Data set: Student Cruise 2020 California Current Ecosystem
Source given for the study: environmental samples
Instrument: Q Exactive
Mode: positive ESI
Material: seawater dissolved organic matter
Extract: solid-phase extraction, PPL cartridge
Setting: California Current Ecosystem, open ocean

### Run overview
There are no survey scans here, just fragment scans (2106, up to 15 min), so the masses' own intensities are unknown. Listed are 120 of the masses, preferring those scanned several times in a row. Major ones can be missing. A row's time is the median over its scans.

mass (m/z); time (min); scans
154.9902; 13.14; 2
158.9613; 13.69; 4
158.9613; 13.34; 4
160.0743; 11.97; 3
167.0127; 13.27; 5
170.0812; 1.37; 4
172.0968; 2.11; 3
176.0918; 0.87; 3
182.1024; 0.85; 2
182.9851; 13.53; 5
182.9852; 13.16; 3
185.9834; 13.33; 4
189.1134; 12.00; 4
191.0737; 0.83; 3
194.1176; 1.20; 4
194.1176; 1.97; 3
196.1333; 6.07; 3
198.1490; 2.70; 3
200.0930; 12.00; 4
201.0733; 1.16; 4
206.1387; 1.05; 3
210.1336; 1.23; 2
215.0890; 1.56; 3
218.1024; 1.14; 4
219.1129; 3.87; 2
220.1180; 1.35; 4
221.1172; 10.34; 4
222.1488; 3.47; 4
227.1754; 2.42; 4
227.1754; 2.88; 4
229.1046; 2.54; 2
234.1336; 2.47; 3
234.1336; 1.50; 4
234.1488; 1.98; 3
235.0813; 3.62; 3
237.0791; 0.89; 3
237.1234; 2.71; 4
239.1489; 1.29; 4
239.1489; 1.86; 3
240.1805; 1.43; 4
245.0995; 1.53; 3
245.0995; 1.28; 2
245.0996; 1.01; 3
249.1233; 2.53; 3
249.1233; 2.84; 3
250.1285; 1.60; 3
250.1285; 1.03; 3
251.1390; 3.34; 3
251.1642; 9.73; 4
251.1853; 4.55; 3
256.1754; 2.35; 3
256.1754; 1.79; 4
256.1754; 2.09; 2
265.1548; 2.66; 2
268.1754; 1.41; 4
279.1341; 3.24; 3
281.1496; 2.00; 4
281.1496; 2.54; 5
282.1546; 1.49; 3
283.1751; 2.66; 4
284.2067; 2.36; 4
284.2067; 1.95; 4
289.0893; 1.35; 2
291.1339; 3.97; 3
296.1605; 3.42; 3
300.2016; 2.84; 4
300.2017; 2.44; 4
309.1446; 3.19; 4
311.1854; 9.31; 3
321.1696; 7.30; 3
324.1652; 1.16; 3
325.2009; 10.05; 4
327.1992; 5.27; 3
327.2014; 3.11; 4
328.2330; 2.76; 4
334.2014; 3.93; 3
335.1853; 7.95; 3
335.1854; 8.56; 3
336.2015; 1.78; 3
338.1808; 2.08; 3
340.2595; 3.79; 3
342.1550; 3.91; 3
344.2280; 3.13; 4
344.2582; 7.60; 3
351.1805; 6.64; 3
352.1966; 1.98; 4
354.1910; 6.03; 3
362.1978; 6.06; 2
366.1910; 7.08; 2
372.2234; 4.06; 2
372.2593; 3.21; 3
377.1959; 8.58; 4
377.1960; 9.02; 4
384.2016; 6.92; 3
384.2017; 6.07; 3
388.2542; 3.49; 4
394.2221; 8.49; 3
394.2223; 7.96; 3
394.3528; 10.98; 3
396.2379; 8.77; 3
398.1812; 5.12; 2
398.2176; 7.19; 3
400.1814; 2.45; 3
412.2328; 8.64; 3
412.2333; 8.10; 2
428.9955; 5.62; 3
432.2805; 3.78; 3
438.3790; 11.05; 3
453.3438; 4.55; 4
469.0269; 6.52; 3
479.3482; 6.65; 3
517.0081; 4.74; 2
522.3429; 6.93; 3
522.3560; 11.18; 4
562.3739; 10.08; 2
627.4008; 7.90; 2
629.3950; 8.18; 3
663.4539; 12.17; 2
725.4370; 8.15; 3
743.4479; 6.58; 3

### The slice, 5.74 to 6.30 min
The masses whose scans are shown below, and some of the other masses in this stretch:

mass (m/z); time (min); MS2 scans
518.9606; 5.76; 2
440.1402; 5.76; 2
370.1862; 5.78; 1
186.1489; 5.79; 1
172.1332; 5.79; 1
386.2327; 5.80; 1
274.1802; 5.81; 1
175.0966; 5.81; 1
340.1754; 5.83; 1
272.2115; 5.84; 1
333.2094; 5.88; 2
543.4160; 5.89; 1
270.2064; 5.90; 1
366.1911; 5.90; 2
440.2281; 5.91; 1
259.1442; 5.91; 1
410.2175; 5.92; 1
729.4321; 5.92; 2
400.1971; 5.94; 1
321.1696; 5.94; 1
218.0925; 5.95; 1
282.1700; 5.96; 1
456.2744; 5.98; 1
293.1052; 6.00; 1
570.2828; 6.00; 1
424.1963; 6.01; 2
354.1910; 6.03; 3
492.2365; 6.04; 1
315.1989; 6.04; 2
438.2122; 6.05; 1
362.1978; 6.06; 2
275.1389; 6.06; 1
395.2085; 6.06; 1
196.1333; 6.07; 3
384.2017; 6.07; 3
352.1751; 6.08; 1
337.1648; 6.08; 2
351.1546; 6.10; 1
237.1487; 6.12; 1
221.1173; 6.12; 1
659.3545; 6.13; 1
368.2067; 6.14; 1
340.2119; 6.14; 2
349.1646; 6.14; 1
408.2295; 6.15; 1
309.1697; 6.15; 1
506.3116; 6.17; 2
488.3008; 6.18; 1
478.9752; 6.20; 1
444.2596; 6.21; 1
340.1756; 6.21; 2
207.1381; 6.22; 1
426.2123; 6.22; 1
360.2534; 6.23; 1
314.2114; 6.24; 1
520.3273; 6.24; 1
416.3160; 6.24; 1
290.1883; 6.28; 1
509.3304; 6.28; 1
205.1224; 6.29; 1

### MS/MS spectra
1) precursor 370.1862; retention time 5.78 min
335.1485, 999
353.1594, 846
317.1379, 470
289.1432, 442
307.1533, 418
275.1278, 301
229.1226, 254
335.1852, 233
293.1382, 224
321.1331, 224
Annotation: C18H28NO7+; most likely C18H24O7 as [M+NH4]+. No structure assigned.

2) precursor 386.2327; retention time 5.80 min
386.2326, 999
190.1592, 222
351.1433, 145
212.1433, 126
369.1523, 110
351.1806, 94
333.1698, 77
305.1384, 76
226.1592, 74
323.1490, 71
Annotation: Best ion formula, uncertain: C23H32NO4+.

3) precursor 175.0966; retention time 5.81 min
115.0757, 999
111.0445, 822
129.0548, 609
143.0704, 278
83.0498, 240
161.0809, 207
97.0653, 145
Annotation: Precursor loses CH4O to 143.0704, C2H6O to 129.0548, C2H4O2 to 115.0757. Fragment formulas: 143.0704 C7H11O3+, 129.0548 C6H9O3+, 115.0757 C6H11O2+, 111.0445 C6H7O2+. [M+H]+ of C8H14O4, probably Dimethyl adipate, COC(=O)CCCCC(=O)OC. Class: Fatty Acyls.
Chance of each structure for C8H14O4 [M+H]+:
  Dimethyl adipate, COC(=O)CCCCC(=O)OC, p=75%
  other, p=25%

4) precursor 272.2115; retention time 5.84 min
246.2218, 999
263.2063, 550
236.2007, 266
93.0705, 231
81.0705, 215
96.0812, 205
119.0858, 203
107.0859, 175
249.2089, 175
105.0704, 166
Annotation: By mass alone: 119.0858 C9H11+, 107.0859 C8H11+, 96.0812 C6H10N+, 93.0705 C7H9+, 81.0705 C6H9+.

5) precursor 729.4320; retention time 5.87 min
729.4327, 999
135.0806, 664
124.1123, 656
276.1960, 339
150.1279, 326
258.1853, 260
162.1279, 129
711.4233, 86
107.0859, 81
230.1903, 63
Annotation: Precursor loses H2O to 711.4233. Fragments: 276.1960 C17H26NO2+, 135.0806 C9H11O+, 124.1123 C8H14N+. Best ion formula, uncertain: C40H61N2O10+.

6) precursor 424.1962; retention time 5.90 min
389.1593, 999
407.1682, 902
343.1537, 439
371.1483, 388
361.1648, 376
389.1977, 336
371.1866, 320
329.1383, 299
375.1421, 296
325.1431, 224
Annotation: Precursor loses H2O + NH3 to 389.1593. C21H30NO8+; most likely C21H26O8 as [M+NH4]+. No structure assigned.

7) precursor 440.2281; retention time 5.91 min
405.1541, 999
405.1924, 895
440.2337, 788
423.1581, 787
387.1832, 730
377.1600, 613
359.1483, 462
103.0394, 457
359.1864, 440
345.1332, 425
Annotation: Precursor loses H2O + NH3 to 405.1924. By mass alone: 103.0394 C4H7O3+.

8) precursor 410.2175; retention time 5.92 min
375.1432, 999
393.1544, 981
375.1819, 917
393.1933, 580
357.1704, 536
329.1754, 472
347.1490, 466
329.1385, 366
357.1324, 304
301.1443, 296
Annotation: Precursor loses H2O + NH3 to 375.1819. C21H32NO7+; most likely C21H28O7 as [M+NH4]+. No structure assigned.

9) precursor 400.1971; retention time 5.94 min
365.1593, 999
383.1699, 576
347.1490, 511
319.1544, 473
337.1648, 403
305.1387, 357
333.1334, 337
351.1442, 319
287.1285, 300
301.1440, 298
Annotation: C19H30NO8+; most likely C19H26O8 as [M+NH4]+. No structure assigned.

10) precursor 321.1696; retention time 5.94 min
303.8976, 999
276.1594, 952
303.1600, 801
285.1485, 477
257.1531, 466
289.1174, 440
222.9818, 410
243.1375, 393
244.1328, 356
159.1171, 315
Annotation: Precursor loses H2O to 303.1600, 2 H2O to 285.1485, C6H10O5 to 159.1171. By mass alone: 159.1171 C12H15+.

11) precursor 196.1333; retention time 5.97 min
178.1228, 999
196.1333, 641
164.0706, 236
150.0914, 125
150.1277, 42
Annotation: Assigned ions: 178.1228 C11H16NO+, 150.0914 C9H12NO+. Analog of Dimetofrine (CNCC(O)c1cc(OC)c(O)c(OC)c1); mass difference -31.9898, -O2. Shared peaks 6, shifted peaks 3. That gives C11H17NO2 ([M+H]+). The link is tentative.

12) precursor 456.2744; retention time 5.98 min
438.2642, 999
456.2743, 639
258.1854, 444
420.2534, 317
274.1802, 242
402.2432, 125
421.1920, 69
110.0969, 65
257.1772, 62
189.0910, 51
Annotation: Ion formula C27H38NO5+; adduct and structure open.

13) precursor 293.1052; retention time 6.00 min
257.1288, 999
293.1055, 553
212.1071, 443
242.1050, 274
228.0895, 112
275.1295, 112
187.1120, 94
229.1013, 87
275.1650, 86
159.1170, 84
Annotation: Precursor loses HCl to 257.1288. C15H18ClN2O2+; most likely C15H17ClN2O2 as [M+H]+. No structure assigned.

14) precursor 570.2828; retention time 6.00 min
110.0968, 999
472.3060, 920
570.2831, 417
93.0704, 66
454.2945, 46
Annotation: Candidate ion formulas, none certain: C28H45NO9P+, score 0.74. If right, neutral C28H44NO9P, [M+H]+. Under C28H45NO9P+: fragments: 472.3060 C28H42NO5+, 110.0968 C7H12N+.

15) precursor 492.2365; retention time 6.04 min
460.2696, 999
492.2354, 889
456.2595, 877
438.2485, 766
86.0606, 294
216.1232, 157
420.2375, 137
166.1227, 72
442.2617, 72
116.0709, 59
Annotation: By mass alone: 166.1227 C10H16NO+, 116.0709 C5H10NO2+, 86.0606 C4H8NO+.

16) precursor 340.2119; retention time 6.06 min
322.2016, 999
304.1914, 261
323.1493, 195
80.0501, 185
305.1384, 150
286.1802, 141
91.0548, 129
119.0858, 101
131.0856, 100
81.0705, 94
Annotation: Ion formula C18H30NO5+; adduct and structure open.

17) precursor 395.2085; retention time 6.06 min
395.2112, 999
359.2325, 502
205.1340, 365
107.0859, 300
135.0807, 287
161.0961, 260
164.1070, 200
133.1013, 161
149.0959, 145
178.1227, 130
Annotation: Precursor loses HCl to 359.2325. By mass alone: 164.1070 C10H14NO+, 161.0961 C11H13O+, 135.0807 C9H11O+, 107.0859 C8H11+.

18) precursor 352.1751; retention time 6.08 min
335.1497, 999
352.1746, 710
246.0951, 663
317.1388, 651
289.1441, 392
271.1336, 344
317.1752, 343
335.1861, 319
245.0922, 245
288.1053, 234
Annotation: Fragment formulas: 335.1497 C18H23O6+, 317.1388 C18H21O5+. Ion formula C18H26NO6+; adduct and structure open.

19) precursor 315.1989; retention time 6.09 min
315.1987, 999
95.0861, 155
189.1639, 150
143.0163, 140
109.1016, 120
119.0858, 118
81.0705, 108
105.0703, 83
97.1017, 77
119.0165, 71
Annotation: Formula only (level 4): ion C17H31O3S+; adduct uncertain.

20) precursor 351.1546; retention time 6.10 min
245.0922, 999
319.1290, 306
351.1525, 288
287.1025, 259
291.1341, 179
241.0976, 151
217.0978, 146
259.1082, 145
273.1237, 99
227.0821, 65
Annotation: Assigned ions: 319.1290 C16H19N2O5+, 287.1025 C15H15N2O4+, 245.0922 C13H13N2O3+. Ion formula C17H23N2O6+; adduct and structure open.

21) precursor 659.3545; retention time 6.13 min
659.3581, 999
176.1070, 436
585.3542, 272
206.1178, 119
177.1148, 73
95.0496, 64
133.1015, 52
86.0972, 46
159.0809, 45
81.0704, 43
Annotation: By mass alone: 95.0496 C6H7O+, 81.0704 C6H9+.

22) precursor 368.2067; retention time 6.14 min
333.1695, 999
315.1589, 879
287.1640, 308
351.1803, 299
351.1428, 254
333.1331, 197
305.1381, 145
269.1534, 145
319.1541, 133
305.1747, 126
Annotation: Precursor loses NH3 to 351.1803, H2O + NH3 to 333.1695. C19H30NO6+; most likely C19H26O6 as [M+NH4]+. No structure assigned.

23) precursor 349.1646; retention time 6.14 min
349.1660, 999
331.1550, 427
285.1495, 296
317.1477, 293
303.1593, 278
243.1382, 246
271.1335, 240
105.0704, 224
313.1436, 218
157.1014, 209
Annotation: Precursor loses H2O to 331.1550, 2 H2O to 313.1436, CH2O2 to 303.1593, CH2O2 + H2O to 285.1495. Assigned ions: 331.1550 C19H23O5+, 303.1593 C18H23O4+, 285.1495 C18H21O3+, 243.1382 C16H19O2+. C19H25O6+; most likely C19H24O6 as [M+H]+. No structure assigned.

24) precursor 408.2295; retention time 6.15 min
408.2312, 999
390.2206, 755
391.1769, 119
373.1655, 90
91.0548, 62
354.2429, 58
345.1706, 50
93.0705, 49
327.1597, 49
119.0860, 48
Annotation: Precursor loses H2O to 390.2206. By mass alone: 119.0860 C9H11+, 93.0705 C7H9+, 91.0548 C7H7+. Candidate ion formulas, none certain: C23H35ClNO3+, score 0.24; C22H35NO4P+, score 0.16.

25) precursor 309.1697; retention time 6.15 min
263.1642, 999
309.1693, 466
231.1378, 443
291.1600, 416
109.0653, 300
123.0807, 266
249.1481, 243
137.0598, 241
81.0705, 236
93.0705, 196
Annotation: Ion formula C17H25O5+; adduct and structure open.

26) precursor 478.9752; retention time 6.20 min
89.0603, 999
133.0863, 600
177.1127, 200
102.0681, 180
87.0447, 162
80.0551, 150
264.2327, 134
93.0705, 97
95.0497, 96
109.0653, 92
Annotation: By mass alone: 109.0653 C7H9O+, 95.0497 C6H7O+, 93.0705 C7H9+, 89.0603 C4H9O2+, 87.0447 C4H7O2+. Possible markers: 89.0603 (polyethylene glycol unit).

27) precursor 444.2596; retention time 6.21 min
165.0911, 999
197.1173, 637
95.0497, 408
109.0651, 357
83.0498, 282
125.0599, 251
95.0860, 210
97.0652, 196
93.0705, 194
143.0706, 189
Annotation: Ion formula C22H38NO8+; adduct and structure open.

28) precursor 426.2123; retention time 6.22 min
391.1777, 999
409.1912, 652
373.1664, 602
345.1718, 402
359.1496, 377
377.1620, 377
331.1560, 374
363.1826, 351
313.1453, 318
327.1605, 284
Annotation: C21H32NO8+; most likely C21H28O8 as [M+NH4]+. No structure assigned.

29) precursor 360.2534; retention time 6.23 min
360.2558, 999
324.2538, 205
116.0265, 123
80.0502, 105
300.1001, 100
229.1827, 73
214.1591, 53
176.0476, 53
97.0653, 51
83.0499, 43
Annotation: Best ion formula, uncertain: C22H34NO3+. A better scan would help confirm this.

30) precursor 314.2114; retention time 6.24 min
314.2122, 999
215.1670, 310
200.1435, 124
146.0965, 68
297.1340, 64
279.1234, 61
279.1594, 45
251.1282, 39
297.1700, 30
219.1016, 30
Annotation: Peaks explained: 200.1435 C14H18N+, 146.0965 C10H12N+. Ion formula C20H28NO2+; adduct and structure open.

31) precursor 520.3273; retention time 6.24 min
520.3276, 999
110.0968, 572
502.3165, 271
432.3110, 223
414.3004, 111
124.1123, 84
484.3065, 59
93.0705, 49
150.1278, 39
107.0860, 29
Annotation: Ion formula C29H46NO7+; adduct and structure open.

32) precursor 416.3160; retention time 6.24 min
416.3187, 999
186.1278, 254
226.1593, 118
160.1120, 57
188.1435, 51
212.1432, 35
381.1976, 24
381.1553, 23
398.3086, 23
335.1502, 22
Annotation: Best ion formula, uncertain: C26H42NO3+.

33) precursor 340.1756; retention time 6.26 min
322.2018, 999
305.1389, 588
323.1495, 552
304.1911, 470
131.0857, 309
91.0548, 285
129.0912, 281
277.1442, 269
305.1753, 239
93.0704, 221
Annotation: Precursor loses NH3 to 323.1495, H2O + NH3 to 305.1389. C17H26NO6+; most likely C17H22O6 as [M+NH4]+. No structure assigned.

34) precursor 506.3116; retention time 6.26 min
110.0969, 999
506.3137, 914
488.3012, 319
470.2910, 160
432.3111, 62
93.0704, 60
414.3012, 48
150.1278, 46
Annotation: Best ion formula, uncertain: C28H44NO7+.

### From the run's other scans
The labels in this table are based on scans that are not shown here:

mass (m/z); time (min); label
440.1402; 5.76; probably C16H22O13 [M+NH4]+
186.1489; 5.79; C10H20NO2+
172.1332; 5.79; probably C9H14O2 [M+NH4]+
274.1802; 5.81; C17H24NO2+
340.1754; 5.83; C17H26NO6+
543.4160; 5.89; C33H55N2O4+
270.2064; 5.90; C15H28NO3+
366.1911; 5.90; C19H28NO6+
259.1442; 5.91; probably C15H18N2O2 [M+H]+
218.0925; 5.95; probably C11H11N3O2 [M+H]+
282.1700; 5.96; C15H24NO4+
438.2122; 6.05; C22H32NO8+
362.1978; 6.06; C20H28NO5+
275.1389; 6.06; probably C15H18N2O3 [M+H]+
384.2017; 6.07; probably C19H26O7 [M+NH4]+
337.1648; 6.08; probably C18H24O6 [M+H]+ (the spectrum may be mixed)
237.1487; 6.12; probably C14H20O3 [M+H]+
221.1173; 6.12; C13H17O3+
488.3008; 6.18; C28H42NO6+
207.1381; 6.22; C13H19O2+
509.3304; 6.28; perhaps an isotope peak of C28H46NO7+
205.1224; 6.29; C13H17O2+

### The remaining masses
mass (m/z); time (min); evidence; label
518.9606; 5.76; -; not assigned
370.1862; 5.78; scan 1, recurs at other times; probably C18H24O7 [M+NH4]+ (perhaps background, or a peak's tail)
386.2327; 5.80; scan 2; tentatively C23H32NO4+
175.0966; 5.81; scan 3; likely Dimethyl adipate, C8H14O4 [M+H]+, usually a lab contaminant
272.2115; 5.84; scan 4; not assigned
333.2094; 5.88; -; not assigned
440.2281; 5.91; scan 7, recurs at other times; not assigned (perhaps background, or a peak's tail)
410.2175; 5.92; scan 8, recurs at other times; probably C21H28O7 [M+NH4]+ (perhaps background, or a peak's tail)
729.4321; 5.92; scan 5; tentatively C40H61N2O10+
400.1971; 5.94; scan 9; probably C19H26O8 [M+NH4]+
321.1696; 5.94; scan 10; not assigned
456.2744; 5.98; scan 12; C27H38NO5+
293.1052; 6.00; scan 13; probably C15H17ClN2O2 [M+H]+
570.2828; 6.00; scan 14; not assigned
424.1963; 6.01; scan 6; probably C21H26O8 [M+NH4]+
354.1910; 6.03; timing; probably [M+NH4]+ of the molecule that gives 337.1648 (C18H24O6)
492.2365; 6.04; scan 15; not assigned
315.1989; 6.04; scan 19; C17H31O3S+
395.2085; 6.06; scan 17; not assigned
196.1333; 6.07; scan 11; probably C11H17NO2 [M+H]+
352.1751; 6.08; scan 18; C18H26NO6+
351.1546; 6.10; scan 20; C17H23N2O6+
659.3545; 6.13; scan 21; not assigned
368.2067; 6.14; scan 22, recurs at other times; probably C19H26O6 [M+NH4]+ (perhaps background, or a peak's tail)
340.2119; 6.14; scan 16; C18H30NO5+
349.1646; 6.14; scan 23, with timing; probably [M+H-H2O]+ of the molecule that gives 384.2017 (C19H26O7)
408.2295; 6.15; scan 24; not assigned
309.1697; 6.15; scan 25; C17H25O5+
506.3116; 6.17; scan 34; tentatively C28H44NO7+
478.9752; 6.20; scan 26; not assigned
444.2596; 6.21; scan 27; C22H38NO8+
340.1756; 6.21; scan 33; probably C17H22O6 [M+NH4]+
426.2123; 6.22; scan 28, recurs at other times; probably C21H28O8 [M+NH4]+ (perhaps background, or a peak's tail)
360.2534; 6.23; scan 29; tentatively C22H34NO3+
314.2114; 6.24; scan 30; C20H28NO2+
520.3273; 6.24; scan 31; C29H46NO7+
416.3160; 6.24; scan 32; tentatively C26H42NO3+
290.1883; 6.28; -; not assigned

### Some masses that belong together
- At 6.07 min, 2 masses probably come from one molecule, C19H26O7: 384.2017 [M+NH4]+ and 349.1646 [M+H-H2O]+.
- At 6.08 min, 2 masses probably come from one molecule, C18H24O6: 337.1648 [M+H]+ and 354.1910 [M+NH4]+.